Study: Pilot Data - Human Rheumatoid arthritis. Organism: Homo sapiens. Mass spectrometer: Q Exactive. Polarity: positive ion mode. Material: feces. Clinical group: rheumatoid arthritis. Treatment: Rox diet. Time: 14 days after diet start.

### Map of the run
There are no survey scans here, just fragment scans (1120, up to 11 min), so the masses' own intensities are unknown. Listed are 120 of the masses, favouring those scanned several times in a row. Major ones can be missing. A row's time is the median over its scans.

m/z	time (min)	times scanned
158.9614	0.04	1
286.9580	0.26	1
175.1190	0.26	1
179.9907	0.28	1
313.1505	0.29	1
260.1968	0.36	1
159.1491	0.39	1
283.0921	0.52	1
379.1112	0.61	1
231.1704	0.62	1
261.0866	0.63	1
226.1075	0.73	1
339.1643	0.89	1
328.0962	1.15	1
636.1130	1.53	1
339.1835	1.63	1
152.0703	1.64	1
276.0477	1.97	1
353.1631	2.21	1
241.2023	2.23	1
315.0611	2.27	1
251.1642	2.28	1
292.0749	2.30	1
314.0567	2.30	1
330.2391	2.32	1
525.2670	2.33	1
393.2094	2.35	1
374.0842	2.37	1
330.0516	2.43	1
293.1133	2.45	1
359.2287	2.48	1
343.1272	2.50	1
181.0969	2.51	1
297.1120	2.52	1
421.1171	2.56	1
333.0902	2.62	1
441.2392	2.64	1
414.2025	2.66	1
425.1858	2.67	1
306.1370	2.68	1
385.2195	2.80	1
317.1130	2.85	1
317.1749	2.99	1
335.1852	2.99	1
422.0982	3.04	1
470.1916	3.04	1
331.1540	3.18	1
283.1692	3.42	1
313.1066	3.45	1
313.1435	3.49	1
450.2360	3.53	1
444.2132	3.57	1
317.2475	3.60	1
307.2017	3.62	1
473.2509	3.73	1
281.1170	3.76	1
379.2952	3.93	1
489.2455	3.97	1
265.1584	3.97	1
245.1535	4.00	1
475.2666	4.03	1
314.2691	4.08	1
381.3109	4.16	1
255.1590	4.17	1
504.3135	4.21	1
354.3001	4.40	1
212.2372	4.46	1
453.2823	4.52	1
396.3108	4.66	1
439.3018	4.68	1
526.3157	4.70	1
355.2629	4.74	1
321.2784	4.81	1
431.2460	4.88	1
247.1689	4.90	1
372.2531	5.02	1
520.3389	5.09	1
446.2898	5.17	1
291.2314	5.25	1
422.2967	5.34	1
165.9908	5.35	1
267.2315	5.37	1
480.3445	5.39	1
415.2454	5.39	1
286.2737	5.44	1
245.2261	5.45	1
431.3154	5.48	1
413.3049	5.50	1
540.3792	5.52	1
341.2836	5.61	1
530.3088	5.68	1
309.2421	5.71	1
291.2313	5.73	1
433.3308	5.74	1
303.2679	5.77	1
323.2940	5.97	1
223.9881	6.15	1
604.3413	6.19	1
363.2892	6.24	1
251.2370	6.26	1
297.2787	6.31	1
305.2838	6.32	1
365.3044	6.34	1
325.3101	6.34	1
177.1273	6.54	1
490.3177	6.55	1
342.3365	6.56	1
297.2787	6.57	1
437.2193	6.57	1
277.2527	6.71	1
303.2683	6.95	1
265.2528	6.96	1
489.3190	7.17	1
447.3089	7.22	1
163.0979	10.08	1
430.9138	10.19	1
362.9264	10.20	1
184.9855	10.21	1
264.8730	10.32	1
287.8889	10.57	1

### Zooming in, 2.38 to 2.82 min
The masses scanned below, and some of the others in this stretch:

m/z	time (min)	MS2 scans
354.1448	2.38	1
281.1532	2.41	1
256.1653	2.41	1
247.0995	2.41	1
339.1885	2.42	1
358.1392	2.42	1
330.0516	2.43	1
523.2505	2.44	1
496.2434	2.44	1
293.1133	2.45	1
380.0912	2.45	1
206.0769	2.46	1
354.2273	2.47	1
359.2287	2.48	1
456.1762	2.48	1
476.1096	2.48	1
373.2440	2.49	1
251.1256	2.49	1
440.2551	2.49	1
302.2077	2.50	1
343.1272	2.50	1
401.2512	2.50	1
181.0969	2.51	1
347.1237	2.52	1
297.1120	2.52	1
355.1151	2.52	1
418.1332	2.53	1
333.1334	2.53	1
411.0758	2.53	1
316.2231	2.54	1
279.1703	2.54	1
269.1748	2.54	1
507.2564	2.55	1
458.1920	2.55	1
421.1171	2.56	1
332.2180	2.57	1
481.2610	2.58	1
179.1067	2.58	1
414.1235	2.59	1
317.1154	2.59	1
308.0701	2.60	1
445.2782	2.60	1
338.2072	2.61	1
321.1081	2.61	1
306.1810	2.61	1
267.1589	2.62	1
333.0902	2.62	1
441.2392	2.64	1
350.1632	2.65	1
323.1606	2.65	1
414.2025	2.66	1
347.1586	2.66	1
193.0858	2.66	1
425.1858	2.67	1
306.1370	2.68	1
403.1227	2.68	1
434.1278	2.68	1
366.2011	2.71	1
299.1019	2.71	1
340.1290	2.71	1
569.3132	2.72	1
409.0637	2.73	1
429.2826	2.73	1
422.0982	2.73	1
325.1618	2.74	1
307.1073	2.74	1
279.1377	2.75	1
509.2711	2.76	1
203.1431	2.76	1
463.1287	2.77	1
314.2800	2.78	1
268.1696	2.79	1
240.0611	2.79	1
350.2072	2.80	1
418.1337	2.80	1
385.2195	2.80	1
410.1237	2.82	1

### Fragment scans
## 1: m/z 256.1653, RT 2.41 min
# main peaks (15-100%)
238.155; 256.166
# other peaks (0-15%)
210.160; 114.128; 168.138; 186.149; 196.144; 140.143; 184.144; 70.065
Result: Likely formula C12H21N3O3 ([M+H]+, ion C12H22N3O3+). Confidence 0.97. Likely class: Carboxylic acids and derivatives.
Fragment ions: 256.166: precursor; 238.155: C12H20N3O2+ loss of H2O; 210.160: C11H20N3O+ loss of CH2O2; 168.138: C10H18NO+ loss of C2H4N2O2; 114.128: C7H16N+ loss of C5H6N2O3

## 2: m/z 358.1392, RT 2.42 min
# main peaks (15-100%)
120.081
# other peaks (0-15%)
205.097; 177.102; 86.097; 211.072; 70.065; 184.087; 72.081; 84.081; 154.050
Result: Tentative formulas, best first: C18H20N3O5+ 0.88. The first would be C18H19N3O5 as [M+H]+. Under C18H20N3O5+: peaks explained: 211.072 C9H11N2O4+, 205.097 C11H13N2O2+, 184.087 C11H10N3+, 177.102 C10H13N2O+, 120.081 C8H10N+, 86.097 C5H12N+, 84.081 C5H10N+, 72.081 C4H10N+, 70.065 C4H8N+. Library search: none.

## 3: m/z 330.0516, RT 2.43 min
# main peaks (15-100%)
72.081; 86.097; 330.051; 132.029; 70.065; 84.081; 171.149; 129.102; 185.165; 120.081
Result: Ion formula probably C13H13N3NaO4S+. This ion alone may not settle the call.

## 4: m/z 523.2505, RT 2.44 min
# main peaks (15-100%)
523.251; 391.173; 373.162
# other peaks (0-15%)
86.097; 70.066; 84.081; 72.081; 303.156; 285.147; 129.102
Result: Fragments with one fitting formula: 129.102 C6H13N2O+, 86.097 C5H12N+, 84.081 C5H10N+, 72.081 C4H10N+, 70.066 C4H8N+. Often a marker: 86.097 (leucine or isoleucine immonium), 84.081 (lysine or pipecolate immonium), 70.066 (proline immonium); isomers are possible. No confident formula. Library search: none.

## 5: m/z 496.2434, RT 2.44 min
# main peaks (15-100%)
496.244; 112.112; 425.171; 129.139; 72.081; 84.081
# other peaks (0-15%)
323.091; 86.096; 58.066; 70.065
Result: Likely formula C27H33N3O6 ([M+H]+, ion C27H34N3O6+). Confidence 0.95.
Fragment ions: 496.244: precursor; 425.171: C23H25N2O6+ loss of C4H9N; 323.091: C19H15O5+ loss of C8H19N3O; 129.139: C7H17N2+; 112.112: C7H14N+; 86.096: C5H12N+; 84.081: C5H10N+; 72.081: C4H10N+; 70.065: C4H8N+; 58.066: C3H8N+

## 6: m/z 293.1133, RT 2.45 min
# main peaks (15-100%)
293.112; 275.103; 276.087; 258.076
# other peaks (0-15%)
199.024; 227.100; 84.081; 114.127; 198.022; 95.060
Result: The ion is C14H17N2O5+. Confidence 0.99.
Fragment ions: 293.112: precursor; 276.087: C14H14NO5+ loss of NH3; 275.103: C14H15N2O4+ loss of H2O; 258.076: C14H12NO4+ loss of H2O + NH3; 95.060: C5H7N2+ loss of C9H10O5; 84.081: C5H10N+

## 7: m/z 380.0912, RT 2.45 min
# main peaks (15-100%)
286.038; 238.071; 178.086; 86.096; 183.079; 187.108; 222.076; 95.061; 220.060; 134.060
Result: Likely formula C16H17N3O6S ([M+H]+, ion C16H18N3O6S+). Confidence 0.96.
Candidates for C16H17N3O6S [M+H]+, with the chance of each: O=C(O)CCC(Nc1ccc(S(=O)(=O)Nc2ccccn2)cc1)C(=O)O (in silico): 9%; O=C(O)CCCC(=O)Nc1ccc(S(=O)(=O)Nc2ccccn2)c(O)c1 (in silico): 6%; something else: 85%
Fragment ions: 286.038: C11H12NO6S+ loss of C5H6N2; 238.071: C11H12NO5+ loss of C5H6N2OS; 222.076: C11H12NO4+ loss of C5H6N2O2S; 220.060: C11H10NO4+ loss of C5H8N2O2S; 178.086: C10H12NO2+; 134.060: C8H8NO+; 95.061: C5H7N2+; 86.096: C5H12N+

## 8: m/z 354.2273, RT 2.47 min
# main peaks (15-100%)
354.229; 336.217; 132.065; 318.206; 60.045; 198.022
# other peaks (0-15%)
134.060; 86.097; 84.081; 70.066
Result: Likely formula C19H31NO5 ([M+H]+, ion C19H32NO5+). Confidence 0.78.
Fragment ions: 354.229: precursor; 336.217: C19H30NO4+ loss of H2O; 318.206: C19H28NO3+ loss of 2 H2O; 134.060: C8H8NO+; 132.065: C5H10NO3+; 86.097: C5H12N+; 84.081: C5H10N+; 70.066: C4H8N+; 60.045: C2H6NO+

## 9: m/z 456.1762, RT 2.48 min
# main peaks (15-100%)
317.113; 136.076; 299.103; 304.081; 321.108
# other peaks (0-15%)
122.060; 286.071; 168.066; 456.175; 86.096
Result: Level 4: C23H25N3O7 | [M+H]+.
Fragment ions: 456.175: precursor; 321.108: C15H17N2O6+ loss of C8H9NO; 317.113: C16H17N2O5+ loss of C7H9NO2; 304.081: C15H14NO6+ loss of C8H12N2O; 299.103: C16H15N2O4+ loss of C7H11NO3; 286.071: C15H12NO5+ loss of C8H14N2O2; 168.066: C8H10NO3+; 136.076: C8H10NO+; 122.060: C7H8NO+; 86.096: C5H12N+

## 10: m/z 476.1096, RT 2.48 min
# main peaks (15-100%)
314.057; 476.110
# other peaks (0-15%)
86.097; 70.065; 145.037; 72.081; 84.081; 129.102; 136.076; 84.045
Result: Neutral losses: C6H10O5 to 314.057. Fragments with one fitting formula: 86.097 C5H12N+, 72.081 C4H10N+, 70.065 C4H8N+. No confident formula. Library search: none.

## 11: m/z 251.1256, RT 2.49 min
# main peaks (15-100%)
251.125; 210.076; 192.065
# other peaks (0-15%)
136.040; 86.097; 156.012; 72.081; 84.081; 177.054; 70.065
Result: Fragments with one fitting formula: 86.097 C5H12N+, 84.081 C5H10N+, 72.081 C4H10N+, 70.065 C4H8N+. Often a marker: 86.097 (leucine or isoleucine immonium), 84.081 (lysine or pipecolate immonium); isomers are possible. No confident formula. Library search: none.

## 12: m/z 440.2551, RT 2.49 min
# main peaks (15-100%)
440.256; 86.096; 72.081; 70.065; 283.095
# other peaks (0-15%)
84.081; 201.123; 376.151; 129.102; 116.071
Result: Fragments with one fitting formula: 129.102 C6H13N2O+, 116.071 C5H10NO2+, 86.096 C5H12N+, 84.081 C5H10N+, 72.081 C4H10N+, 70.065 C4H8N+. Often a marker: 86.096 (leucine or isoleucine immonium), 84.081 (lysine or pipecolate immonium), 70.065 (proline immonium); isomers are possible. Tentative formulas, best first: C25H34N3O4+ 0.25. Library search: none.

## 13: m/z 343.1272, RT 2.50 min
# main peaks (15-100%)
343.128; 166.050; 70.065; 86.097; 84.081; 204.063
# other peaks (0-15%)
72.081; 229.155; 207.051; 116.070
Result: Fragments with one fitting formula: 116.070 C5H10NO2+, 86.097 C5H12N+, 84.081 C5H10N+, 72.081 C4H10N+, 70.065 C4H8N+. Often a marker: 86.097 (leucine or isoleucine immonium), 84.081 (lysine or pipecolate immonium), 70.065 (proline immonium); isomers are possible. No confident formula. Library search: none.

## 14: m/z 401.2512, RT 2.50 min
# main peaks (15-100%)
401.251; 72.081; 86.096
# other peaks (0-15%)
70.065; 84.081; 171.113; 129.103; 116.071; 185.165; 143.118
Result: Fragments with one fitting formula: 171.113 C8H15N2O2+, 143.118 C7H15N2O+, 129.103 C6H13N2O+, 116.071 C5H10NO2+, 86.096 C5H12N+, 84.081 C5H10N+, 72.081 C4H10N+, 70.065 C4H8N+. Often a marker: 86.096 (leucine or isoleucine immonium), 84.081 (lysine or pipecolate immonium), 70.065 (proline immonium); isomers are possible. No confident formula. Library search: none.

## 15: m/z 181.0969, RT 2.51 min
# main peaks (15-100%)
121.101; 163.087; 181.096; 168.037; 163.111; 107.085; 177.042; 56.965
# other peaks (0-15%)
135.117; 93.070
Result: Ion formula probably C9H13N2O2+.

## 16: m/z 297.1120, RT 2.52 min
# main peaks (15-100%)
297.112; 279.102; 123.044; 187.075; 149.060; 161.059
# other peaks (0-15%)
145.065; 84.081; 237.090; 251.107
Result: Precursor ion composition C18H17O4+; no structure assigned.
Fragment ions: 297.112: precursor; 279.102: C18H15O3+ loss of H2O; 251.107: C17H15O2+ loss of CH2O2; 237.090: C16H13O2+ loss of C2H4O2; 187.075: C12H11O2+ loss of C6H6O2; 161.059: C10H9O2+ loss of C8H8O2; 149.060: C9H9O2+ loss of C9H8O2; 145.065: C10H9O+ loss of C8H8O3; 123.044: C7H7O2+ loss of C11H10O2

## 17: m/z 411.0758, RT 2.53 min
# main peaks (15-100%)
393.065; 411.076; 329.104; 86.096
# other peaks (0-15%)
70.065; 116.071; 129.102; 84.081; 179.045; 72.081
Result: Likely formula C19H14N4O5S ([M+H]+, ion C19H15N4O5S+). Confidence 0.95.
Fragment ions: 411.076: precursor; 393.065: C19H13N4O4S+ loss of H2O; 329.104: C19H13N4O2+ loss of H2O3S; 179.045: C8H7N2O3+

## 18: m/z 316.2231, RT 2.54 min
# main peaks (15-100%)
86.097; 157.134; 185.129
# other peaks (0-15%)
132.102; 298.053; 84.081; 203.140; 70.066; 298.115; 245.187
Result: Likely formula C15H29N3O4 ([M+H]+, ion C15H30N3O4+). Confidence 0.98.
Candidates for C15H29N3O4 [M+H]+, with the chance of each: Ala-Ile-Ile, CCC(C)C(NC(=O)C(NC(=O)C(C)N)C(C)CC)C(=O)O: 8%; Ala-Ile-Leu, CCC(C)C(NC(=O)C(C)N)C(=O)NC(CC(C)C)C(=O)O: 6%; Ala-Leu-Ile, CCC(C)C(NC(=O)C(CC(C)C)NC(=O)C(C)N)C(=O)O: 5%; Ala-Leu-Leu, CC(C)CC(NC(=O)C(CC(C)C)NC(=O)C(C)N)C(=O)O: 3%; something else: 78%
Fragment ions: 185.129: C9H17N2O2+ loss of C6H13NO2; 157.134: C8H17N2O+ loss of C7H13NO3; 132.102: C6H14NO2+ loss of C9H16N2O2; 86.097: C5H12N+; 84.081: C5H10N+

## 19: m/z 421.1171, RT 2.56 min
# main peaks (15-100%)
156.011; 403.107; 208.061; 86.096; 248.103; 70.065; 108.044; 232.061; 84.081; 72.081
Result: Ion formula probably C18H21N4O6S+. Confidence 0.70. Likely class: Benzene and substituted derivatives.
Fragment ions: 403.107: C18H19N4O5S+ loss of H2O; 248.103: C12H14N3O3+ loss of C6H7NO3S; 232.061: C12H10NO4+ loss of C6H11N3O2S; 208.061: C10H10NO4+; 156.011: C6H6NO2S+; 108.044: C6H6NO+; 86.096: C5H12N+; 84.081: C5H10N+; 72.081: C4H10N+; 70.065: C4H8N+

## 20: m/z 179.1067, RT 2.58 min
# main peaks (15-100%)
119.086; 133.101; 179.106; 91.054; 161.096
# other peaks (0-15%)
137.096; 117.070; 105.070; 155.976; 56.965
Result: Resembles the [M+H-H2O]+ spectrum of 3-hydroxy-4,6-nonadienoic acid (CCC=CC=CC(O)CC(=O)O, m/z 153.0910); the precursor differs by +C2H2. Ion formula C11H15O2+. Most simply C2H2 more (two carbons and a double bond), position undetermined. Treat the relationship as a lead only.
Fragment ions: 179.106: precursor; 161.096: C11H13O+ loss of H2O; 137.096: C9H13O+ loss of C2H2O; 133.101: C10H13+ loss of CH2O2; 119.086: C9H11+ loss of C2H4O2; 117.070: C9H9+ loss of C2H6O2; 105.070: C8H9+ loss of C3H6O2; 91.054: C7H7+ loss of C4H8O2

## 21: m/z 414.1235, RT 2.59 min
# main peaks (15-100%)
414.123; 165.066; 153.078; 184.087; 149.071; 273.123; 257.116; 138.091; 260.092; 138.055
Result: Fragments with one fitting formula: 138.091 C8H12NO+, 138.055 C7H8NO2+. No confident formula. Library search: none.

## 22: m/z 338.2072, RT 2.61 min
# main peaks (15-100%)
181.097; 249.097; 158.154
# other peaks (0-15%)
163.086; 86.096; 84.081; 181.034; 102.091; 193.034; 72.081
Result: Ion formula probably C17H28N3O4+. Confidence 0.54.
Fragment ions: 181.097: C9H13N2O2+ loss of C8H15NO2; 163.086: C9H11N2O+ loss of C8H17NO3; 158.154: C9H20NO+ loss of C8H8N2O3; 86.096: C5H12N+

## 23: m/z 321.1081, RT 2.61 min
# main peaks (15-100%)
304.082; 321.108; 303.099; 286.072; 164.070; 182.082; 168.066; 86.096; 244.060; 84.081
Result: The ion is C15H17N2O6+. Confidence 0.98.
Fragment ions: 321.108: precursor; 304.082: C15H14NO6+ loss of NH3; 244.060: C13H10NO4+ loss of C2H7NO2; 182.082: C9H12NO3+ loss of C6H5NO3; 168.066: C8H10NO3+ loss of C7H7NO3; 164.070: C9H10NO2+ loss of C6H7NO4; 86.096: C5H12N+; 84.081: C5H10N+

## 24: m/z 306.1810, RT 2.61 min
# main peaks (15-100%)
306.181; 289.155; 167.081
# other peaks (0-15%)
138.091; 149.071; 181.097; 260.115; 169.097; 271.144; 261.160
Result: Ion formula probably C16H24N3O3+. Confidence 0.86.
Fragment ions: 306.181: precursor; 289.155: C16H21N2O3+ loss of NH3; 271.144: C16H19N2O2+ loss of H2O + NH3; 261.160: C15H21N2O2+ loss of CH3NO; 260.115: C14H16N2O3+•; 181.097: C9H13N2O2+ loss of C7H11NO; 169.097: C8H13N2O2+ loss of C8H11NO; 167.081: C8H11N2O2+ loss of C8H13NO; 149.071: C8H9N2O+ loss of C8H15NO2; 138.091: C8H12NO+ loss of C8H12N2O2

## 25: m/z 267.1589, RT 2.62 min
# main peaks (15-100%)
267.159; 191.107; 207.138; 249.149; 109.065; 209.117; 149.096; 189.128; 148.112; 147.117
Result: The ion is best explained as C15H23O4+.
Fragment ions: 267.159: precursor; 249.149: C15H21O3+ loss of H2O; 209.117: C12H17O3+ loss of C3H6O; 207.138: C13H19O2+ loss of C2H4O2; 191.107: C12H15O2+ loss of C3H8O2; 189.128: C13H17O+ loss of C2H6O3; 149.096: C10H13O+ loss of C5H10O3; 147.117: C11H15+ loss of C4H8O4; 109.065: C7H9O+ loss of C8H14O3

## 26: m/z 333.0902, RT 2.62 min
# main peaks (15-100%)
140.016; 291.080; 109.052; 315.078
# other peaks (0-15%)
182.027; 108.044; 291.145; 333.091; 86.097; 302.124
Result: Likely formula C16H16N2O4S ([M+H]+, ion C16H17N2O4S+). Confidence 0.99. Likely class: Thioethers.
Fragment ions: 333.091: precursor; 291.080: C14H15N2O3S+ loss of C2H2O; 182.027: C8H8NO2S+ loss of C8H9NO2; 140.016: C6H6NOS+ loss of C10H11NO3; 109.052: C6H7NO+•; 108.044: C6H6NO+

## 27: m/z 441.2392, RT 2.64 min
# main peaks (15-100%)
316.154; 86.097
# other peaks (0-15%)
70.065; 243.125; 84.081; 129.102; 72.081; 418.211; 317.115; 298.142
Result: Fragments with one fitting formula: 129.102 C6H13N2O+, 86.097 C5H12N+, 84.081 C5H10N+, 72.081 C4H10N+, 70.065 C4H8N+. Often a marker: 86.097 (leucine or isoleucine immonium); isomers are possible. Tentative formulas, best first: C25H33N2O5+ 0.21. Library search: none.

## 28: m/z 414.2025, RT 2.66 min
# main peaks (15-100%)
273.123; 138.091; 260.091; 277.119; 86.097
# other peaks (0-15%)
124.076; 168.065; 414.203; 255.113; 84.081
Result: Tentative formulas, best first: C22H28N3O5+ 0.85. The first would be C22H27N3O5 as [M+H]+. Under C22H28N3O5+: assigned product ions: 277.119 C14H17N2O4+, 273.123 C15H17N2O3+, 260.091 C14H14NO4+, 255.113 C15H15N2O2+, 168.065 C8H10NO3+, 138.091 C8H12NO+, 124.076 C7H10NO+, 86.097 C5H12N+, 84.081 C5H10N+. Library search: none.

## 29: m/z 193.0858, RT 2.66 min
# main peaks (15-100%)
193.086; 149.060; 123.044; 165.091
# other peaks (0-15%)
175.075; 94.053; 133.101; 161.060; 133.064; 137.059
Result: The ion is C11H13O3+. Confidence 1.00.
Fragment ions: 193.086: precursor; 175.075: C11H11O2+ loss of H2O; 165.091: C10H13O2+ loss of CO; 161.060: C10H9O2+ loss of CH4O; 149.060: C9H9O2+ loss of C2H4O; 133.064: C9H9O+ loss of C2H4O2; 123.044: C7H7O2+ loss of C4H6O

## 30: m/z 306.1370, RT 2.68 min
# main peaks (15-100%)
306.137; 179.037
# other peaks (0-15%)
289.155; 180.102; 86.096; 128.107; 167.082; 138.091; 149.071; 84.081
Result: Likely formula C16H20ClN3O ([M+H]+, ion C16H21ClN3O+). Confidence 0.97. Likely class: Quinolines and derivatives.
Candidates for C16H20ClN3O [M+H]+, with the chance of each: CC(=O)NCCCC(C)Nc1ccnc2cc(Cl)ccc12: 24%; CC(=O)NCCCCCNc1ccnc2cc(Cl)ccc12 (in silico): 3%; something else: 73%
Fragment ions: 306.137: precursor; 179.037: C9H8ClN2+ loss of C7H13NO; 149.071: C8H9N2O+ loss of C8H12ClN; 138.091: C8H12NO+ loss of C8H9ClN2; 128.107: C7H14NO+ loss of C9H7ClN2; 86.096: C5H12N+; 84.081: C5H10N+

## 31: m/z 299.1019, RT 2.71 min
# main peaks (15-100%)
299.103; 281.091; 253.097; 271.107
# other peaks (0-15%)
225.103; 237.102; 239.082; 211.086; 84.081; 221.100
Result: Likely formula C16H14N2O4 ([M+H]+, ion C16H15N2O4+). Confidence 0.71.
Candidates for C16H14N2O4 [M+H]+, with the chance of each: Nybomycin, Cc1cc(=O)n2c3c(c4c(cc13)c(CO)cc(=O)n4C)OC2: 11%; something else: 89%
Fragment ions: 299.103: precursor; 281.091: C16H13N2O3+ loss of H2O; 271.107: C15H15N2O3+ loss of CO; 253.097: C15H13N2O2+ loss of CH2O2; 239.082: C14H11N2O2+ loss of C2H4O2; 237.102: C15H13N2O+ loss of CH2O3; 225.103: C14H13N2O+ loss of C2H2O3; 211.086: C13H11N2O+ loss of C3H4O3

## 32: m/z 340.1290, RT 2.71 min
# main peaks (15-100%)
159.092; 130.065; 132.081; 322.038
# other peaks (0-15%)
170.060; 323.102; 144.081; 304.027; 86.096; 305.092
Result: Likely formula C18H17N3O4 ([M+H]+, ion C18H18N3O4+). Confidence 0.96. Likely class: Carboxylic acids and derivatives.
Candidates for C18H17N3O4 [M+H]+, with the chance of each: NC(Cc1c[nH]c2ccccc12)C(=O)Nc1ccc(O)c(C(=O)O)c1 (in silico): 22%; something else: 78%
Fragment ions: 323.102: C18H15N2O4+ loss of NH3; 305.092: C18H13N2O3+ loss of H2O + NH3; 170.060: C11H8NO+ loss of C7H10N2O3; 159.092: C10H11N2+ loss of C8H7NO4; 144.081: C10H10N+ loss of C8H8N2O4; 132.081: C9H10N+; 130.065: C9H8N+

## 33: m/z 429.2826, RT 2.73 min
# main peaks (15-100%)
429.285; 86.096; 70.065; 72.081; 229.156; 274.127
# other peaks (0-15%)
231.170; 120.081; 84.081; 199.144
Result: Fragments with one fitting formula: 120.081 C8H10N+, 86.096 C5H12N+, 84.081 C5H10N+, 72.081 C4H10N+, 70.065 C4H8N+. Often a marker: 120.081 (phenylalanine immonium), 86.096 (leucine or isoleucine immonium), 84.081 (lysine or pipecolate immonium); isomers are possible. No confident formula. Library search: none.

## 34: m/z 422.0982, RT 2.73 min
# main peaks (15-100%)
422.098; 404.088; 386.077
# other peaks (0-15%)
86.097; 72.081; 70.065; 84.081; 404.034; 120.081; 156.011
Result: C21H16N3O7+ fits the precursor's mass; [M+H]+ of C21H15N3O7. Structure not assigned.
Fragment ions: 422.098: precursor; 404.088: C21H14N3O6+ loss of H2O; 386.077: C21H12N3O5+ loss of 2 H2O

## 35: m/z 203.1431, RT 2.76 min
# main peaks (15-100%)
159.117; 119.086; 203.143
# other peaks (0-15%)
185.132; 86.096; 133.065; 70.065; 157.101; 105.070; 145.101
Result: The ion is C14H19O+. Confidence 0.99.
Fragment ions: 203.143: precursor; 185.132: C14H17+ loss of H2O; 159.117: C12H15+ loss of C2H4O; 133.065: C9H9O+ loss of C5H10; 119.086: C9H11+ loss of C5H8O

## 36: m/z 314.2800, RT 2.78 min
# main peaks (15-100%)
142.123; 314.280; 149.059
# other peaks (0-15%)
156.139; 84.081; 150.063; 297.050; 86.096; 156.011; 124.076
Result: Tentative formulas, best first: C17H36N3O2+ 0.78. The first would be C17H35N3O2 as [M+H]+. Under C17H36N3O2+: assigned product ions: 156.139 C9H18NO+, 149.059 C9H9O2+, 142.123 C8H16NO+, 124.076 C7H10NO+, 86.096 C5H12N+, 84.081 C5H10N+. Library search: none.

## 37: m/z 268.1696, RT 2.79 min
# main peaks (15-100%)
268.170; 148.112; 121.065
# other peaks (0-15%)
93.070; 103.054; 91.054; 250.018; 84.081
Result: The ion is C18H22NO+. Confidence 0.99.
Fragment ions: 268.170: precursor; 148.112: C10H14N+ loss of C8H8O; 121.065: C8H9O+ loss of C10H13N; 93.070: C7H9+ loss of C11H13NO

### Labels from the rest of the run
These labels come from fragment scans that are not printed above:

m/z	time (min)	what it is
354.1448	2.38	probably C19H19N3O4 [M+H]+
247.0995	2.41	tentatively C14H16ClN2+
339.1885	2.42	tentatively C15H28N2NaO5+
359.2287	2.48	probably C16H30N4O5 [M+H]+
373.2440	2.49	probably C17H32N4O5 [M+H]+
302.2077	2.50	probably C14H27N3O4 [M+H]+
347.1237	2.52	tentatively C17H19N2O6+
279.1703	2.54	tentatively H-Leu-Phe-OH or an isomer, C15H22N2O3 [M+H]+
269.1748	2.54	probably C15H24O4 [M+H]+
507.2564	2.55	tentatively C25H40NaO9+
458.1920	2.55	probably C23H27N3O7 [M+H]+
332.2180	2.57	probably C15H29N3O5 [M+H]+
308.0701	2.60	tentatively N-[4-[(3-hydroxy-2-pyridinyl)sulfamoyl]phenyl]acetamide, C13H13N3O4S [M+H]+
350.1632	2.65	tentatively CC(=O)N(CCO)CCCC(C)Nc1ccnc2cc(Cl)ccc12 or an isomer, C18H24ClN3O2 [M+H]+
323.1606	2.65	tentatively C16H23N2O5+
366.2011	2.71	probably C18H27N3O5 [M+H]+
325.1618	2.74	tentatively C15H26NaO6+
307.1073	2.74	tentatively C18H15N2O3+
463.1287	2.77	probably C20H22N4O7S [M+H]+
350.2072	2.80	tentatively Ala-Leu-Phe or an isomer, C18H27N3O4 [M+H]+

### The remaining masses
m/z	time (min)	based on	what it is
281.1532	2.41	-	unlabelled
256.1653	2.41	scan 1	probably C12H21N3O3 [M+H]+
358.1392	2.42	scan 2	unlabelled
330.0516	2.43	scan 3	tentatively C13H13N3NaO4S+
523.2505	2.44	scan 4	unlabelled
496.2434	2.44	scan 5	probably C27H33N3O6 [M+H]+
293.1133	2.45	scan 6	C14H17N2O5+
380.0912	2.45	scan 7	probably C16H17N3O6S [M+H]+
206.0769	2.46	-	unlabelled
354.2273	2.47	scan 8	probably C19H31NO5 [M+H]+
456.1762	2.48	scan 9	probably C23H25N3O7 [M+H]+
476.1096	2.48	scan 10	unlabelled
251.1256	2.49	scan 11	unlabelled
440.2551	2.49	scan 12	unlabelled
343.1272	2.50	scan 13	unlabelled
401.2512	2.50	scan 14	unlabelled
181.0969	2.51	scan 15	tentatively C9H13N2O2+
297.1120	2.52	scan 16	C18H17O4+
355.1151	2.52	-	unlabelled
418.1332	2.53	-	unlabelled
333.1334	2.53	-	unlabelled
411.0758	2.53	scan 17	probably C19H14N4O5S [M+H]+
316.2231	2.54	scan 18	probably C15H29N3O4 [M+H]+
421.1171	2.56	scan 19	tentatively C18H21N4O6S+
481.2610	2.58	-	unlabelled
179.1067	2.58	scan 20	C11H15O2+
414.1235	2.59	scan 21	unlabelled
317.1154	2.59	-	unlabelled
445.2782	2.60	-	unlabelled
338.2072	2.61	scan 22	tentatively C17H28N3O4+
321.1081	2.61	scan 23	C15H17N2O6+
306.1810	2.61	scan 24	tentatively C16H24N3O3+
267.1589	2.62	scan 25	C15H23O4+
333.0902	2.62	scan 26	probably C16H16N2O4S [M+H]+
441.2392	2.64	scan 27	unlabelled
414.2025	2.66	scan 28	unlabelled
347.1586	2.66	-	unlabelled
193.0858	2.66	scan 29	C11H13O3+
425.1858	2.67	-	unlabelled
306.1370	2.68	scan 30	probably C16H20ClN3O [M+H]+
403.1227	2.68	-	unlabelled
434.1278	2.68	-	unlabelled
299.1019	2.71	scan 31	probably C16H14N2O4 [M+H]+
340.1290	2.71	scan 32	probably C18H17N3O4 [M+H]+
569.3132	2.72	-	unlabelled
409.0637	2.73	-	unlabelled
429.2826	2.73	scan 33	unlabelled
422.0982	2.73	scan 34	probably C21H15N3O7 [M+H]+
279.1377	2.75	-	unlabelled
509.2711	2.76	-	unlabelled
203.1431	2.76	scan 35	C14H19O+
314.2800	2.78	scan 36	unlabelled
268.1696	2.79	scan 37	C18H22NO+
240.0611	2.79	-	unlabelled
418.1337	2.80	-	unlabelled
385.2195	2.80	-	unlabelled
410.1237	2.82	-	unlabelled